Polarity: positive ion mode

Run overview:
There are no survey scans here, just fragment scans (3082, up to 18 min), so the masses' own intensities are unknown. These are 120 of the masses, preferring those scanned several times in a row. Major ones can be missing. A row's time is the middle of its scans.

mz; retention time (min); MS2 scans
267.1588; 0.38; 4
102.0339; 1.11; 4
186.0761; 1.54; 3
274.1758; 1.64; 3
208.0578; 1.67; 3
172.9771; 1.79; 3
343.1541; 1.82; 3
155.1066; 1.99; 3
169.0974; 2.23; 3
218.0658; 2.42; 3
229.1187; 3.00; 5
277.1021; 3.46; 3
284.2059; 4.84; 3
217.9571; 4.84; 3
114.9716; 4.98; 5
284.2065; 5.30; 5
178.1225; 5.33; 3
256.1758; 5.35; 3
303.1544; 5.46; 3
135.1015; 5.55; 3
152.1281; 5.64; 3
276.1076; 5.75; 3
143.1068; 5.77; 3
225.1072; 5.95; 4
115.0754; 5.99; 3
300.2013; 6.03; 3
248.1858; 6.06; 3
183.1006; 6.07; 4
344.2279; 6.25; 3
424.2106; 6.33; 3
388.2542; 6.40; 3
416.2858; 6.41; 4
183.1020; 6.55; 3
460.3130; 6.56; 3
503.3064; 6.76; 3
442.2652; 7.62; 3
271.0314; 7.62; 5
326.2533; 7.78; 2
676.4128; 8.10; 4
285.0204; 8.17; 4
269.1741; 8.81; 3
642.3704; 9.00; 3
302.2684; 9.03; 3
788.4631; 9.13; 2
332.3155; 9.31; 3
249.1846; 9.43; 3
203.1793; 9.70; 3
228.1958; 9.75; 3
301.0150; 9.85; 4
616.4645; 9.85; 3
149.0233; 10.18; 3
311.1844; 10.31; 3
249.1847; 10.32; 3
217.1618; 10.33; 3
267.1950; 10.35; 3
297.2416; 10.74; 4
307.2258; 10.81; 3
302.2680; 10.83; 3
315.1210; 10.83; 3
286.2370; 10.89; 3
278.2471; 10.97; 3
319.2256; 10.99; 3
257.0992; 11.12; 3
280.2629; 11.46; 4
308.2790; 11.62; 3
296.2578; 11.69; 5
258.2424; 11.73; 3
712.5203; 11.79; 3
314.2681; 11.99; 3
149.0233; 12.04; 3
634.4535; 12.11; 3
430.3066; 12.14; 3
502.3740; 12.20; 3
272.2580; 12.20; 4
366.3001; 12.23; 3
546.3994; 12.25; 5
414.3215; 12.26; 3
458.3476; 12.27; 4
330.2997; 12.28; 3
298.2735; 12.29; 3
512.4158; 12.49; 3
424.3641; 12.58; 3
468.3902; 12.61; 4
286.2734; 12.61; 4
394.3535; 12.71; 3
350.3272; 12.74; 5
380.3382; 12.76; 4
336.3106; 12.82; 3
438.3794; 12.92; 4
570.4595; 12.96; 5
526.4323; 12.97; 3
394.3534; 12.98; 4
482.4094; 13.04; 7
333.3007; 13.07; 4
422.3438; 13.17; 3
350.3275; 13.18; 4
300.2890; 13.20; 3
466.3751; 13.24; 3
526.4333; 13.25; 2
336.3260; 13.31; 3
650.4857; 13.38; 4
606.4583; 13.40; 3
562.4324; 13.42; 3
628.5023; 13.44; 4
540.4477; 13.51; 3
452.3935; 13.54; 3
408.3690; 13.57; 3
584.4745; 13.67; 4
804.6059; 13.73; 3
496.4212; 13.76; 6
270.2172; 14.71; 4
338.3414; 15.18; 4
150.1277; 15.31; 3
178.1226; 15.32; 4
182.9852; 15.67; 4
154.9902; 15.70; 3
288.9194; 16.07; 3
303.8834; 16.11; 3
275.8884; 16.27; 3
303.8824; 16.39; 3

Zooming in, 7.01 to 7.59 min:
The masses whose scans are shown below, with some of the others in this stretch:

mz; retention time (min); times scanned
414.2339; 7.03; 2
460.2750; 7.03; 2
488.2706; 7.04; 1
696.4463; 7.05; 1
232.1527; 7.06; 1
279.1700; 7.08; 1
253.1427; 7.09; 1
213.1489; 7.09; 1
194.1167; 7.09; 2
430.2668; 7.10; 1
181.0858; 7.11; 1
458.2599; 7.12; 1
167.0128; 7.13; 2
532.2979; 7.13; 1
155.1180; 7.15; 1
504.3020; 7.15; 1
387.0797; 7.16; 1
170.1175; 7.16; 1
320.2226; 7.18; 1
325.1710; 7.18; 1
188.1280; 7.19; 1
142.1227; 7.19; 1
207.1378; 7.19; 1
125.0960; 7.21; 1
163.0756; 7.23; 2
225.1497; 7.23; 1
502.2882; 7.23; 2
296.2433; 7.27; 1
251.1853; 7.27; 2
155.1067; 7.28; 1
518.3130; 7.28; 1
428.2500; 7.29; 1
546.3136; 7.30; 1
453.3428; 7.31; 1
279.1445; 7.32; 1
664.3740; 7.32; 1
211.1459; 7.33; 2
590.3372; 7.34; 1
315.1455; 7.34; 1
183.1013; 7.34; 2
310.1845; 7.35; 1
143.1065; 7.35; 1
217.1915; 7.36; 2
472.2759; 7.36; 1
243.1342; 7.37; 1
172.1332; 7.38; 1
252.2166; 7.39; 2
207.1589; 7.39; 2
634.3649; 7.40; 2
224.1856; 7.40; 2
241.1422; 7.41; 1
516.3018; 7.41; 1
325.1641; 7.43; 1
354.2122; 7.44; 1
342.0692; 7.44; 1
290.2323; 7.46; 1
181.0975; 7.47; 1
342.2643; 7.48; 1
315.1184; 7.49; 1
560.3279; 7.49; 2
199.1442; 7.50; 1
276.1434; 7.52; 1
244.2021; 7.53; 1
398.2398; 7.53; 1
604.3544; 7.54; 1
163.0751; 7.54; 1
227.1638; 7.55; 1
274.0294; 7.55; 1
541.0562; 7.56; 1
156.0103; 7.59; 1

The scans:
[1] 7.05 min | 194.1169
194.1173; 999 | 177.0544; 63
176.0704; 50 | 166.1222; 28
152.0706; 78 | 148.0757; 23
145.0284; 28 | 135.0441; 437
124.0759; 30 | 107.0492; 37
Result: Composition C11H16NO2+; not identified further. (p = 1.00).
Ranked candidates: isoproterenol, CC(C)NCC(O)c1ccc(O)c(O)c1 as [M+H-H2O]+: 0.14; 2-phenyl-2-(propan-2-ylamino)acetic acid, CC(C)NC(C(=O)O)c1ccccc1 as [M+H]+: 0.06; (4-carboxyphenyl)methyl-trimethylazanium, C[N+](C)(C)Cc1ccc(C(=O)O)cc1 as [M]+: 0.05; 2-phenyl-2-(propylamino)acetic acid, CCCNC(C(=O)O)c1ccccc1 as [M+H]+: 0.04; none of these: 0.71
Annotated peaks: 194.1173 C11H16NO2+ (precursor); 166.1222 C10H16NO+ (CO lost); 152.0706 C8H10NO2+ (C3H6 lost); 148.0757 C9H10NO+ (C2H6O lost); 135.0441 C8H7O2+ (C3H9N lost); 124.0759 C7H10NO+ (C4H6O lost); 107.0492 C7H7O+ (C4H9NO lost)

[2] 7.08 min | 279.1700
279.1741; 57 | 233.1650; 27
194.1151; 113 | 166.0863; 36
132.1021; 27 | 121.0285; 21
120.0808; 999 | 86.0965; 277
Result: Tentatively H-Phe-Leu-OH, CC(C)CC(NC(=O)C(N)Cc1ccccc1)C(=O)O or a related isomer (C15H22N2O3, [M+H]+). (p = 0.54).
Annotated peaks: 120.0808 C8H10N+ (C7H13NO3 lost); 86.0965 C5H12N+ (C10H11NO3 lost)

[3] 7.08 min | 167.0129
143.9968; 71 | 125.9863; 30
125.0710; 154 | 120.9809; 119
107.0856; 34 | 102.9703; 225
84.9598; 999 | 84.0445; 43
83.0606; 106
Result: Reads as inorganic or metal-containing ion. (p = 0.80)

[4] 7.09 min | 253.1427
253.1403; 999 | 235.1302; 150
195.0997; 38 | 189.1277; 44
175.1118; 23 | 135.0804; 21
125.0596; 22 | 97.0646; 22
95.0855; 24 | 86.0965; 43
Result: Losses from the precursor: CH2O2 + H2O to 189.1277. Fragments with one fitting formula: 95.0855 C7H11+, 86.0965 C5H12N+. Often a marker: 86.0965 (leucine or isoleucine immonium); isomers are possible.

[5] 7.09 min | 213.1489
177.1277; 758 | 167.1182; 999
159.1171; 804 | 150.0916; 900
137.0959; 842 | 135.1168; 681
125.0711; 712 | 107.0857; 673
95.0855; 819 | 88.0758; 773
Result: Losses from the precursor: 2 H2O to 177.1277, 3 H2O to 159.1171. Fragments with one fitting formula: 167.1182 C9H15N2O+, 135.1168 C10H15+, 107.0857 C8H11+, 95.0855 C7H11+.

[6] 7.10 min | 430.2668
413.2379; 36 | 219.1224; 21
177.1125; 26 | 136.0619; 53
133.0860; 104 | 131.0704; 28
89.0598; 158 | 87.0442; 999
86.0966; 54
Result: Ion C18H40NO10+, likely [M+NH4]+ of C18H36O10; structure open. (p = 1.00).
Ranked candidates for C18H36O10 [M+NH4]+: CC(=O)OCCOCCOCCOCCOCCOCCOCCOCCO (in silico): 0.19; OCCOCCOCCOC=COCCOCCOCCOCCOCCO: 0.04; none of these: 0.77
Annotated peaks: 133.0860 C6H13O3+; 89.0598 C4H9O2+; 87.0442 C4H7O2+

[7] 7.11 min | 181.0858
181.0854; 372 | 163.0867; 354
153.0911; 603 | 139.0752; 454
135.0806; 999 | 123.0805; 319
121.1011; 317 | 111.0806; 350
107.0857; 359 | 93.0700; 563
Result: Composition C10H13O3+; not identified further. (p = 1.00).
Annotated peaks: 181.0854 C10H13O3+ (precursor); 153.0911 C9H13O2+ (CO lost); 139.0752 C8H11O2+ (C2H2O lost); 135.0806 C9H11O+ (CH2O2 lost); 123.0805 C8H11O+ (C2H2O2 lost); 111.0806 C7H11O+ (C3H2O2 lost); 107.0857 C8H11+ (C2H2O3 lost); 93.0700 C7H9+ (C3H4O3 lost)

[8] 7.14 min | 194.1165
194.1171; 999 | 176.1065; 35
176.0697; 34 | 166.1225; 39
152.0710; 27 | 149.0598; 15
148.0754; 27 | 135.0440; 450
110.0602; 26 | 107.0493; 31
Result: Composition C11H16NO2+; not identified further. (p = 1.00).
Annotated peaks: 194.1171 C11H16NO2+ (precursor); 176.1065 C11H14NO+ (H2O lost); 166.1225 C10H16NO+ (CO lost); 152.0710 C8H10NO2+ (C3H6 lost); 148.0754 C9H10NO+ (C2H6O lost); 135.0440 C8H7O2+ (C3H9N lost); 110.0602 C6H8NO+ (C5H8O lost); 107.0493 C7H7O+ (C4H9NO lost)

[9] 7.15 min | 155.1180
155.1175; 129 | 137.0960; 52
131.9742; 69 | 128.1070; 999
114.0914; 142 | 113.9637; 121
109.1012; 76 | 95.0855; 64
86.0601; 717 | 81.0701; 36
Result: Ion C8H15N2O+, likely [M+H]+ of C8H14N2O; structure open. (p = 0.89).
Ranked candidates for C8H14N2O [M+H]+: 4-propan-2-ylmorpholine-3-carbonitrile, CC(C)N1CCOCC1C#N: 0.14; 2-methyl-2-morpholin-4-ylpropanenitrile, CC(C)(C#N)N1CCOCC1: 0.03; none of these: 0.83
Annotated peaks: 155.1175 C8H15N2O+ (precursor); 128.1070 C7H14NO+ (HCN lost); 114.0914 C6H12NO+ (C2H3N lost); 95.0855 C7H11+ (CH4N2O lost); 86.0601 C4H8NO+ (C4H7N lost)

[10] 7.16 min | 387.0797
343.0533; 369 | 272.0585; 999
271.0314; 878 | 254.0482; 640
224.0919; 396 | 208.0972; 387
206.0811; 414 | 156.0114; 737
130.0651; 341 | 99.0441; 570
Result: Fragments with one fitting formula: 130.0651 C9H8N+. Often a marker: 130.0651 (indole methylene); isomers are possible. Ranked ion formulas (unconfirmed): C16H14F3N2O6+ 0.29; C14H19N4O5S2+ 0.18.

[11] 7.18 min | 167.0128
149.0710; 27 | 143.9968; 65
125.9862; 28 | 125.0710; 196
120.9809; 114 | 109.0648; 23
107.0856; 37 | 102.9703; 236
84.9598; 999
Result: Reads as inorganic or metal-containing ion. (p = 0.80)

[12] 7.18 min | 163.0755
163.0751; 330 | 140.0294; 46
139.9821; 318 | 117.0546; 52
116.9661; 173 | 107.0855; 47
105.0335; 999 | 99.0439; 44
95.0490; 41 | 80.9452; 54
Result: Composition C10H11O2+; not identified further. (p = 1.00).
Ranked candidates for C10H10O2 [M+H]+: Allyl benzoate, C=CCOC(=O)c1ccccc1: 0.29; Benzoylacetone, CC(=O)CC(=O)c1ccccc1: 0.17; none of these: 0.54
Annotated peaks: 163.0751 C10H11O2+ (precursor); 107.0855 C8H11+ (C2O2 lost); 105.0335 C7H5O+ (C3H6O lost); 99.0439 C5H7O2+ (C5H4 lost); 95.0490 C6H7O+ (C4H4O lost)

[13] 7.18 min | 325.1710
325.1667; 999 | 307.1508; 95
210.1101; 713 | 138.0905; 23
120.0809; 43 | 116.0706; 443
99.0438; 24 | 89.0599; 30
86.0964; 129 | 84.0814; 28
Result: Fragments with one fitting formula: 120.0809 C8H10N+, 116.0706 C5H10NO2+, 86.0964 C5H12N+. Often a marker: 86.0964 (leucine or isoleucine immonium); isomers are possible.

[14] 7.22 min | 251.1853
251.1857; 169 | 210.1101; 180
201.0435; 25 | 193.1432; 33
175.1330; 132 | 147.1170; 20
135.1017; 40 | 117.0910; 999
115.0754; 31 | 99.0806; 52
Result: Ion C12H27O5+, likely [M+H]+ of C12H26O5; structure open. (p = 0.98).
Ranked candidates for C12H26O5 [M+H]+: CC(O)COCC(C)OC(C)COCC(C)O: 0.29; Tetrapropylene glycol, CC(O)COC(C)COC(C)COC(C)CO: 0.18; CC(O)COC(C)COCC(C)OCC(C)O: 0.17; 1-[2-[2-(2-hydroxypropoxy)propoxy]propoxy]propan-2-ol, CC(O)COCC(C)OCC(C)OCC(C)O: 0.09; 3-[3-[3-(3-hydroxypropoxy)propoxy]propoxy]propan-1-ol, OCCCOCCCOCCCOCCCO: 0.09; none of these: 0.18
Annotated peaks: 251.1857 C12H27O5+ (precursor); 175.1330 C9H19O3+ (C3H8O2 lost); 135.1017 C6H15O3+ (C6H12O2 lost); 117.0910 C6H13O2+ (C6H14O3 lost); 99.0806 C6H11O+

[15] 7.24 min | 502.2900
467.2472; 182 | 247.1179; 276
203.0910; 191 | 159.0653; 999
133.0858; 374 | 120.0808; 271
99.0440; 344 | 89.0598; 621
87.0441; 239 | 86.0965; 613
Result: Fragments with one fitting formula: 120.0808 C8H10N+, 89.0598 C4H9O2+, 87.0441 C4H7O2+, 86.0965 C5H12N+. Often a marker: 120.0808 (phenylalanine immonium), 89.0598 (polyethylene glycol unit), 86.0965 (leucine or isoleucine immonium); isomers are possible. Ranked ion formulas (unconfirmed): C23H46NNaO7P+ 0.37; C27H40N3O6+ 0.14.

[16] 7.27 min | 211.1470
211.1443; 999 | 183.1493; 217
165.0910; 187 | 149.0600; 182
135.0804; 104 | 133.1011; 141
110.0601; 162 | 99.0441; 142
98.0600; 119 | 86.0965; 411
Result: Losses from the precursor: C6H6 to 133.1011. Fragments with one fitting formula: 133.1011 C10H13+.

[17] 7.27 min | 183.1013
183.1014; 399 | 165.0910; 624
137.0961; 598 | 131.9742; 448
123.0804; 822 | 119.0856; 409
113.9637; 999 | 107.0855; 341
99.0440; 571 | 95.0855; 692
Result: Composition C10H15O3+; not identified further. (p = 0.99).
Annotated peaks: 183.1014 C10H15O3+ (precursor); 165.0910 C10H13O2+ (H2O lost); 137.0961 C9H13O+ (CH2O2 lost); 123.0804 C8H11O+ (C2H4O2 lost); 119.0856 C9H11+ (CH2O2 + H2O lost); 107.0855 C8H11+ (C2H4O3 lost); 99.0440 C5H7O2+ (C5H8O lost); 95.0855 C7H11+ (C3H4O3 lost)

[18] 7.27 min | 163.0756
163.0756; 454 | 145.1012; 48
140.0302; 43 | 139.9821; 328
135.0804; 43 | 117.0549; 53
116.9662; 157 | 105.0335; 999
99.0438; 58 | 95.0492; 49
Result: Composition C10H11O2+; not identified further. (p = 1.00).
Ranked candidates for C10H10O2 [M+H]+: Allyl benzoate, C=CCOC(=O)c1ccccc1: 0.29; Benzoylacetone, CC(=O)CC(=O)c1ccccc1: 0.17; none of these: 0.54
Annotated peaks: 163.0756 C10H11O2+ (precursor); 135.0804 C9H11O+ (CO lost); 105.0335 C7H5O+ (C3H6O lost); 99.0438 C5H7O2+ (C5H4 lost); 95.0492 C6H7O+ (C4H4O lost)

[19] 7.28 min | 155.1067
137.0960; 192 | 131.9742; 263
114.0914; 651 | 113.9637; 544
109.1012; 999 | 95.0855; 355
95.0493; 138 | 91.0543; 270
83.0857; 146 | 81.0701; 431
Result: Ion C9H15O2+, likely [M+H]+ of C9H14O2; structure open. (p = 0.88).
Ranked candidates for C9H14O2 [M+H]+: 3-ethyl-2-ethylidenepentanedial, CC=C(C=O)C(CC)CC=O: 0.06; 5,5-dimethyl-3-methylideneoxepan-2-one, C=C1CC(C)(C)CCOC1=O: 0.03; 3-methylidene-4-propan-2-yloxan-2-one, C=C1C(=O)OCCC1C(C)C: 0.03; none of these: 0.88
Annotated peaks: 137.0960 C9H13O+ (H2O lost); 109.1012 C8H13+ (CH2O2 lost); 95.0855 C7H11+ (C2H4O2 lost); 95.0493 C6H7O+ (C3H8O lost); 91.0543 C7H7+; 83.0857 C6H11+ (C3H4O2 lost); 81.0701 C6H9+ (C3H6O2 lost)

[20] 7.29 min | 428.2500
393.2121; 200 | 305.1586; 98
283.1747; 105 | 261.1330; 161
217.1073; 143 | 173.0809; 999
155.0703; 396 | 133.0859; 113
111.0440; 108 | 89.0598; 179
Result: Tentatively O=C(O)CCCCC(=O)OCCOCCOCCOCCOCCOCCO or a related isomer (C18H34O10, [M+NH4]+). (p = 0.52).
Ranked candidates for C18H34O10 [M+NH4]+: O=C(O)CCCCC(=O)OCCOCCOCCOCCOCCOCCO: 0.38; none of these: 0.62
Annotated peaks: 393.2121 C18H33O9+ (H2O + NH3 lost); 283.1747 C12H27O7+ (C6H11NO3 lost); 217.1073 C10H17O5+; 173.0809 C8H13O4+; 155.0703 C8H11O3+; 133.0859 C6H13O3+; 111.0440 C6H7O2+; 89.0598 C4H9O2+

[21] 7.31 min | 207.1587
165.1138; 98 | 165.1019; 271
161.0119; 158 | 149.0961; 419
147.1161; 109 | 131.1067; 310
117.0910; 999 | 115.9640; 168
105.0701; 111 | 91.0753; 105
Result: Ion C10H23O4+, likely [M+H]+ of C10H22O4; structure open. (p = 0.90). Likely class: Organooxygen compounds.
Annotated peaks: 131.1067 C7H15O2+ (C3H8O2 lost); 117.0910 C6H13O2+ (C4H10O2 lost); 105.0701 C8H9+; 91.0753 C4H11O2+ (C6H12O2 lost)

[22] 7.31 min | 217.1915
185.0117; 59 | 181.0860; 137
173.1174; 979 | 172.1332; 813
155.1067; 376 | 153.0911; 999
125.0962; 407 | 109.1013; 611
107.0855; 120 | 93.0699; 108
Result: The ion at 109.1013 would be the monomer if this is a proton-bound dimer. Losses from the precursor: C2H7N to 172.1332. Fragments with one fitting formula: 109.1013 C8H13+.

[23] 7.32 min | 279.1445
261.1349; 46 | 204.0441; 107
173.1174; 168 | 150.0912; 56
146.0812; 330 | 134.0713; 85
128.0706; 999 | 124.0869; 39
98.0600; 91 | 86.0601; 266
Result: Ion formula probably C13H19N4O3+. (p = 0.57).
Annotated peaks: 261.1349 C13H17N4O2+ (H2O lost); 173.1174 C9H17O3+ (C4H2N4 lost); 150.0912 C9H12NO+ (C4H7N3O2 lost); 146.0812 C6H12NO3+ (C7H7N3 lost); 134.0713 C7H8N3+ (C6H11NO3 lost); 128.0706 C6H10NO2+ (C7H9N3O lost); 98.0600 C5H8NO+ (C8H11N3O2 lost); 86.0601 C4H8NO+ (C9H11N3O2 lost)

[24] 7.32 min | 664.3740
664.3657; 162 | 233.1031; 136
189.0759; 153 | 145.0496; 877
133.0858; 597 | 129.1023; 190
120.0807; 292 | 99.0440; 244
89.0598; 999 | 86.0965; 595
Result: Fragments with one fitting formula: 120.0807 C8H10N+, 89.0598 C4H9O2+, 86.0965 C5H12N+. Often a marker: 120.0807 (phenylalanine immonium), 89.0598 (polyethylene glycol unit), 86.0965 (leucine or isoleucine immonium); isomers are possible.

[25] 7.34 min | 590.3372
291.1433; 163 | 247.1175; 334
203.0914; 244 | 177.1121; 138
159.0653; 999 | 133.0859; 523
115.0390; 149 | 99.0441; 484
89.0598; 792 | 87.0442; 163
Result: Fragments with one fitting formula: 115.0390 C5H7O3+, 89.0598 C4H9O2+, 87.0442 C4H7O2+. Often a marker: 89.0598 (polyethylene glycol unit); isomers are possible.

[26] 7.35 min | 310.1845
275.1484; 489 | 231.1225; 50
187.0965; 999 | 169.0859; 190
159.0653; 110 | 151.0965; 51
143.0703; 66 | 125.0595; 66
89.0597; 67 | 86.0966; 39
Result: Ion formula probably C13H28NO7+. Some main peaks are unassigned, so the spectrum may be mixed.

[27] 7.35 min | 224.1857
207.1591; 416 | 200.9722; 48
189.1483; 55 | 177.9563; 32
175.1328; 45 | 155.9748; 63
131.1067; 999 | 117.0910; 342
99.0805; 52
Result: Appears at about the same time as scan 21, and the two masses fit one molecule, C10H22O4, as [M+H]+ there and [M+NH4]+ here. So this ion is probably C10H26NO4+.
Ranked candidates for C10H22O4 [M+NH4]+: COCC(C)OCC(C)OCC(C)O: 0.08; 3-[3-(3-methoxypropoxy)propoxy]propan-1-ol, COCCCOCCCOCCCO: 0.07; 1-[1-(2-methoxypropoxy)propan-2-yloxy]propan-2-ol, COC(C)COCC(C)OCC(C)O: 0.07; 1-[2-(2-methoxypropoxy)propoxy]propan-2-ol, COC(C)COC(C)COCC(C)O: 0.03; none of these: 0.75
Annotated peaks: 207.1591 C10H23O4+ (NH3 lost); 189.1483 C10H21O3+ (H2O + NH3 lost); 175.1328 C9H19O3+; 131.1067 C7H15O2+; 117.0910 C6H13O2+; 99.0805 C6H11O+

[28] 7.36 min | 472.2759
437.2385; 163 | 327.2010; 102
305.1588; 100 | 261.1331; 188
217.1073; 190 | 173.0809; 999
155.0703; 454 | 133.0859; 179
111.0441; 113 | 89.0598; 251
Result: Tentatively O=C(O)CCCCC(=O)OCCOCCOCCOCCOCCOCCOCCO or a related isomer (C20H38O11, [M+NH4]+). (p = 0.51).
Ranked candidates for C20H38O11 [M+NH4]+: O=C(O)CCCCC(=O)OCCOCCOCCOCCOCCOCCOCCO: 0.42; none of these: 0.58
Annotated peaks: 437.2385 C20H37O10+ (H2O + NH3 lost); 327.2010 C14H31O8+ (C6H11NO3 lost); 217.1073 C10H17O5+; 173.0809 C8H13O4+; 155.0703 C8H11O3+; 133.0859 C6H13O3+; 111.0441 C6H7O2+; 89.0598 C4H9O2+

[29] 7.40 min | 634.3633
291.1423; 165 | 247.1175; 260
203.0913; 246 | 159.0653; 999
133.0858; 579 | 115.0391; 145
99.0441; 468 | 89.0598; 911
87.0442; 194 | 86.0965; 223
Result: Composition C27H56NO15+; not identified further. (p = 0.99).
Annotated peaks: 291.1423 C13H23O7+; 247.1175 C11H19O6+; 203.0913 C9H15O5+; 159.0653 C7H11O4+; 133.0858 C6H13O3+; 115.0391 C5H7O3+; 99.0441 C5H7O2+; 89.0598 C4H9O2+; 87.0442 C4H7O2+

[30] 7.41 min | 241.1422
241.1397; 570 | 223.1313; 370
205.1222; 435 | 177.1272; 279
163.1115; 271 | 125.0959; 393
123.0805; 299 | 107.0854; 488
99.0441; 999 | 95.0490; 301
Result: Losses from the precursor: H2O to 223.1313, 2 H2O to 205.1222, CH2O2 + H2O to 177.1272. Fragments with one fitting formula: 107.0854 C8H11+.

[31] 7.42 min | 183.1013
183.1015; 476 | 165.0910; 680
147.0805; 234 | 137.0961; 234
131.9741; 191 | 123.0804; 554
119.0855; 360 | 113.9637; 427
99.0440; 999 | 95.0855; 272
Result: Ion C10H15O3+, likely [M+H]+ of C10H14O3; structure open. (p = 0.81).
Annotated peaks: 183.1015 C10H15O3+ (precursor); 165.0910 C10H13O2+ (H2O lost); 147.0805 C10H11O+ (2 H2O lost); 137.0961 C9H13O+ (CH2O2 lost); 123.0804 C8H11O+ (C2H4O2 lost); 119.0855 C9H11+ (CH2O2 + H2O lost); 99.0440 C5H7O2+ (C5H8O lost); 95.0855 C7H11+ (C3H4O3 lost)

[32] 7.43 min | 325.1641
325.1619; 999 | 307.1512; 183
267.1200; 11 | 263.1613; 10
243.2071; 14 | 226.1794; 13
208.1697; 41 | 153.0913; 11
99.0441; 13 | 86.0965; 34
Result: Fragments with one fitting formula: 86.0965 C5H12N+. Often a marker: 86.0965 (leucine or isoleucine immonium); isomers are possible.

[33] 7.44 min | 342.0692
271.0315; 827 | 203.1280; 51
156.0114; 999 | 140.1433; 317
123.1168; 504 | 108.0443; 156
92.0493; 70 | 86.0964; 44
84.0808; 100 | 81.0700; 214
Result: Fragments with one fitting formula: 140.1433 C9H18N+, 123.1168 C9H15+, 92.0493 C6H6N+, 84.0808 C5H10N+, 81.0700 C6H9+. Ranked ion formulas (unconfirmed): C11H20NO7S2+ 0.10.

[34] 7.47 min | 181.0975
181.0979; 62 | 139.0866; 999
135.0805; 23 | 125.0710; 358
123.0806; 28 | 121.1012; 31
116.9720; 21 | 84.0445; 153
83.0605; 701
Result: Ion formula probably C9H13N2O2+. (p = 0.76).
Annotated peaks: 181.0979 C9H13N2O2+ (precursor); 139.0866 C7H11N2O+ (C2H2O lost); 125.0710 C6H9N2O+ (C3H4O lost); 84.0445 C4H6NO+ (C5H7NO lost); 83.0605 C4H7N2+ (C5H6O2 lost)

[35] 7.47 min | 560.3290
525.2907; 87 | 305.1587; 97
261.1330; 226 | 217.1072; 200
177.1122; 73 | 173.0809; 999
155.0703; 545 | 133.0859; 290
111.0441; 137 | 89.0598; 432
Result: Tentatively O=C(O)CCCCC(=O)OCCOCCOCCOCCOCCOCCOCCOCCOCCO or a related isomer (C24H46O13, [M+NH4]+). (p = 0.51).
Ranked candidates for C24H46O13 [M+NH4]+: O=C(O)CCCCC(=O)OCCOCCOCCOCCOCCOCCOCCOCCOCCO: 0.41; none of these: 0.59
Annotated peaks: 525.2907 C24H45O12+ (H2O + NH3 lost); 305.1587 C14H25O7+; 261.1330 C12H21O6+; 217.1072 C10H17O5+; 177.1122 C8H17O4+; 173.0809 C8H13O4+; 155.0703 C8H11O3+; 133.0859 C6H13O3+; 111.0441 C6H7O2+; 89.0598 C4H9O2+

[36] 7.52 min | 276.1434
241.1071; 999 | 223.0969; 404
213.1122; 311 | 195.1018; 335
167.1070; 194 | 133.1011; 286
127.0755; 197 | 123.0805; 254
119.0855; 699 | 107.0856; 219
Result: Ion formula probably C12H22NO6+. (p = 0.72).
Annotated peaks: 241.1071 C12H17O5+ (H2O + NH3 lost); 223.0969 C12H15O4+ (2 H2O + NH3 lost); 213.1122 C11H17O4+ (CH5NO2 lost); 195.1018 C11H15O3+; 167.1070 C10H15O2+ (C2H7NO4 lost); 133.1011 C10H13+; 127.0755 C7H11O2+ (C5H11NO4 lost); 123.0805 C8H11O+ (C4H11NO5 lost); 119.0855 C9H11+; 107.0856 C8H11+ (C4H11NO6 lost)

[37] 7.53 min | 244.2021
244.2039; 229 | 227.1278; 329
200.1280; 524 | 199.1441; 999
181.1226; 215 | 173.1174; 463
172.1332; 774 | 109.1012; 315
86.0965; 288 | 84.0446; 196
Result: Losses from the precursor: C2H7N to 199.1441. Fragments with one fitting formula: 109.1012 C8H13+, 86.0965 C5H12N+, 84.0446 C4H6NO+. Often a marker: 86.0965 (leucine or isoleucine immonium), 84.0446 (glutamate or glutamine fragment); isomers are possible.

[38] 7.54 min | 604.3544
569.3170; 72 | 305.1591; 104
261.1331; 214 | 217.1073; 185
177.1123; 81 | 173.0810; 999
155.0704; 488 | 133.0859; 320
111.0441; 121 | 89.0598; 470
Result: Ion C26H54NO14+, likely [M+NH4]+ of C26H50O14; structure open. (p = 0.99).
Ranked candidates for C26H50O14 [M+NH4]+: O=C(O)CCCCC(=O)OCCOCCOCCOCCOCCOCCOCCOCCOCCOCCO: 0.43; none of these: 0.57
Annotated peaks: 569.3170 C26H49O13+ (H2O + NH3 lost); 305.1591 C14H25O7+; 261.1331 C12H21O6+; 217.1073 C10H17O5+; 177.1123 C8H17O4+; 173.0810 C8H13O4+; 155.0704 C8H11O3+; 133.0859 C6H13O3+; 111.0441 C6H7O2+; 89.0598 C4H9O2+

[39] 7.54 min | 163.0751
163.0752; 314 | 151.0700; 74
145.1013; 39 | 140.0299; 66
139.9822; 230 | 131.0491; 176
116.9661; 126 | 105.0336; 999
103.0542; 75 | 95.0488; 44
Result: Composition C10H11O2+; not identified further. (p = 0.92).
Ranked candidates for C10H10O2 [M+H]+: Benzoylacetone, CC(=O)CC(=O)c1ccccc1: 0.10; Allyl benzoate, C=CCOC(=O)c1ccccc1: 0.06; none of these: 0.84
Annotated peaks: 163.0752 C10H11O2+ (precursor); 131.0491 C9H7O+ (CH4O lost); 105.0336 C7H5O+ (C3H6O lost); 103.0542 C8H7+ (C2H4O2 lost); 95.0488 C6H7O+ (C4H4O lost)

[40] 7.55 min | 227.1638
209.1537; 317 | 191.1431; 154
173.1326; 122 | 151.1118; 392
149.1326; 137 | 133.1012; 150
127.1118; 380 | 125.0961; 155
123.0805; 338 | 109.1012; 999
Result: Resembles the [M+H]+ spectrum of 7-methylidene-10-oxo-4-propan-2-ylundec-5-enoic acid (C=C(C=CC(CCC(=O)O)C(C)C)CCC(C)=O, m/z 253.1798); the precursor differs by -C2H2. Formula C13H22O3, [M+H]+. The link is tentative.
Annotated peaks: 209.1537 C13H21O2+ (H2O lost); 191.1431 C13H19O+ (2 H2O lost); 173.1326 C13H17+ (3 H2O lost); 151.1118 C10H15O+ (C3H8O2 lost); 149.1326 C11H17+ (C2H6O3 lost); 133.1012 C10H13+; 127.1118 C8H15O+ (C5H8O2 lost); 123.0805 C8H11O+ (C5H12O2 lost); 109.1012 C8H13+ (C5H10O3 lost)

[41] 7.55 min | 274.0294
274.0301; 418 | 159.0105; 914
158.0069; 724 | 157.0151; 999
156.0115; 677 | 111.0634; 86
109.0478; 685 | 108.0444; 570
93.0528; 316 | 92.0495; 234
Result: Fragments with one fitting formula: 92.0495 C6H6N+. Ranked ion formulas (unconfirmed): C12H8N3O3S+ 0.10.

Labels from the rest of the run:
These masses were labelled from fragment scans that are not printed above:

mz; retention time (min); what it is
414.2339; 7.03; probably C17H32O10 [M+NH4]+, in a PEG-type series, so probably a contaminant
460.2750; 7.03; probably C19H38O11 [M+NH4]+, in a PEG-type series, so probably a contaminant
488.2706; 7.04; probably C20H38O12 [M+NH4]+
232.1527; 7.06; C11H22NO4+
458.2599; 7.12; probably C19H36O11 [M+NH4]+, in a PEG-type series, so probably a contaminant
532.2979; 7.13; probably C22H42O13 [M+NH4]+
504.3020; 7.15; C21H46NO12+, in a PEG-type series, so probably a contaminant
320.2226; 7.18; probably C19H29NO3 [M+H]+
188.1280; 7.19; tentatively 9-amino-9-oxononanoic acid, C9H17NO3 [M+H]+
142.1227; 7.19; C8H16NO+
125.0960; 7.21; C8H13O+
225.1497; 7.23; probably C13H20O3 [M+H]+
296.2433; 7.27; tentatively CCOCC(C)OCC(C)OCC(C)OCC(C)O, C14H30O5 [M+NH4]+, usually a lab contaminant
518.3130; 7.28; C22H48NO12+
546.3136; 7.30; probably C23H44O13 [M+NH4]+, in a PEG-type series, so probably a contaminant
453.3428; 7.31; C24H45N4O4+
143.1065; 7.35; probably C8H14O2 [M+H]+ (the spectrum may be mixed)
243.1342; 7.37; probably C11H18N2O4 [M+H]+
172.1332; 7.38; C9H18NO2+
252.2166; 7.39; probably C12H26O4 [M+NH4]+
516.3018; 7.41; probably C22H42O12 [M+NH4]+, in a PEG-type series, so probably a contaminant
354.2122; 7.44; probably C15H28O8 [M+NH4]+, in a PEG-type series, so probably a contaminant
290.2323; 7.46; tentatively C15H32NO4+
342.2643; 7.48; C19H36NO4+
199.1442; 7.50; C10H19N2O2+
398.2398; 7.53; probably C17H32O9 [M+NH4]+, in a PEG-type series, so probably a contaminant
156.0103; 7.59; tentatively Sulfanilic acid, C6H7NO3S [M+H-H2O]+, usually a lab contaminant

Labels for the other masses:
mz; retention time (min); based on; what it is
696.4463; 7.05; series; likely a PEG-type polymer or detergent, in a series with steps of C2H4O
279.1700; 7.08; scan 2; tentatively H-Phe-Leu-OH or an isomer, C15H22N2O3 [M+H]+
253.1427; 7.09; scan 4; unlabelled
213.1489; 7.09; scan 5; unlabelled
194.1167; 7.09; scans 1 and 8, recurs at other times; C11H16NO2+ (perhaps background, or a peak's tail)
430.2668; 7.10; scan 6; probably C18H36O10 [M+NH4]+
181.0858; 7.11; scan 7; C10H13O3+
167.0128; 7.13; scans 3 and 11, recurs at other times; probably an inorganic or metal-containing ion (perhaps background, or a peak's tail)
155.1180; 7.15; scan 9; probably C8H14N2O [M+H]+
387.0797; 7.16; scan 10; unlabelled
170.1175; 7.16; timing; probably [M+H-H2O]+ of the molecule that gives 188.1280 (tentatively 9-amino-9-oxononanoic acid)
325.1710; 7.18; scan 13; unlabelled
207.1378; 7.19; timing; probably [M+H-H2O]+ of the molecule that gives 225.1497 (C13H20O3)
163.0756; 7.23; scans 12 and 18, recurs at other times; C10H11O2+ (perhaps background, or a peak's tail)
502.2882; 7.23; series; likely a PEG-type polymer or detergent, in a series with steps of C2H4O
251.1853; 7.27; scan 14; probably C12H26O5 [M+H]+
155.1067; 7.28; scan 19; probably C9H14O2 [M+H]+
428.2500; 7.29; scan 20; tentatively O=C(O)CCCCC(=O)OCCOCCOCCOCCOCCOCCO or an isomer, C18H34O10 [M+NH4]+, usually a lab contaminant
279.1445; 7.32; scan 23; tentatively C13H19N4O3+
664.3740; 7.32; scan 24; unlabelled
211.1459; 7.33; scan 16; unlabelled
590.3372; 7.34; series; likely a PEG-type polymer or detergent, in a series with steps of C2H4O
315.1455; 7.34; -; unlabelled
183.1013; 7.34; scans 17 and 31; probably C10H14O3 [M+H]+
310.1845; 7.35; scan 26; tentatively C13H28NO7+ (the spectrum may be mixed), in a PEG-type series, so probably a contaminant
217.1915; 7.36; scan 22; unlabelled
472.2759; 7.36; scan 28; tentatively O=C(O)CCCCC(=O)OCCOCCOCCOCCOCCOCCOCCO or an isomer, C20H38O11 [M+NH4]+, usually a lab contaminant
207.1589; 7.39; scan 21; probably C10H22O4 [M+H]+
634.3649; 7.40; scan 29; C27H56NO15+, in a PEG-type series, so probably a contaminant
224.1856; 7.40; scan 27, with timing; probably [M+NH4]+ of the molecule that gives 207.1589 (C10H22O4)
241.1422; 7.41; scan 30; unlabelled
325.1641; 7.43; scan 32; unlabelled
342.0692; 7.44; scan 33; unlabelled
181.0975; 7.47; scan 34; tentatively C9H13N2O2+
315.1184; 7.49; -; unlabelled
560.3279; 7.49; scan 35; tentatively O=C(O)CCCCC(=O)OCCOCCOCCOCCOCCOCCOCCOCCOCCO or an isomer, C24H46O13 [M+NH4]+, usually a lab contaminant
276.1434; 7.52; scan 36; tentatively C12H22NO6+
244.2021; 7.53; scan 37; unlabelled
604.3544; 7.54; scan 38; probably C26H50O14 [M+NH4]+, in a PEG-type series, so probably a contaminant
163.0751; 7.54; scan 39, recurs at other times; C10H11O2+ (perhaps background, or a peak's tail)
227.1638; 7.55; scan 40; probably C13H22O3 [M+H]+
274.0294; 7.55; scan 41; unlabelled
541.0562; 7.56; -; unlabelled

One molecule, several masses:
- At 7.19 min, 2 masses probably come from one molecule, tentatively 9-amino-9-oxononanoic acid (C9H17NO3): 188.1280 [M+H]+ and 170.1175 [M+H-H2O]+.
- At 7.23 min, 2 masses probably come from one molecule, C13H20O3: 225.1497 [M+H]+ and 207.1378 [M+H-H2O]+.
- At 7.39 min, 2 masses probably come from one molecule, C10H22O4: 207.1589 [M+H]+ and 224.1856 [M+NH4]+.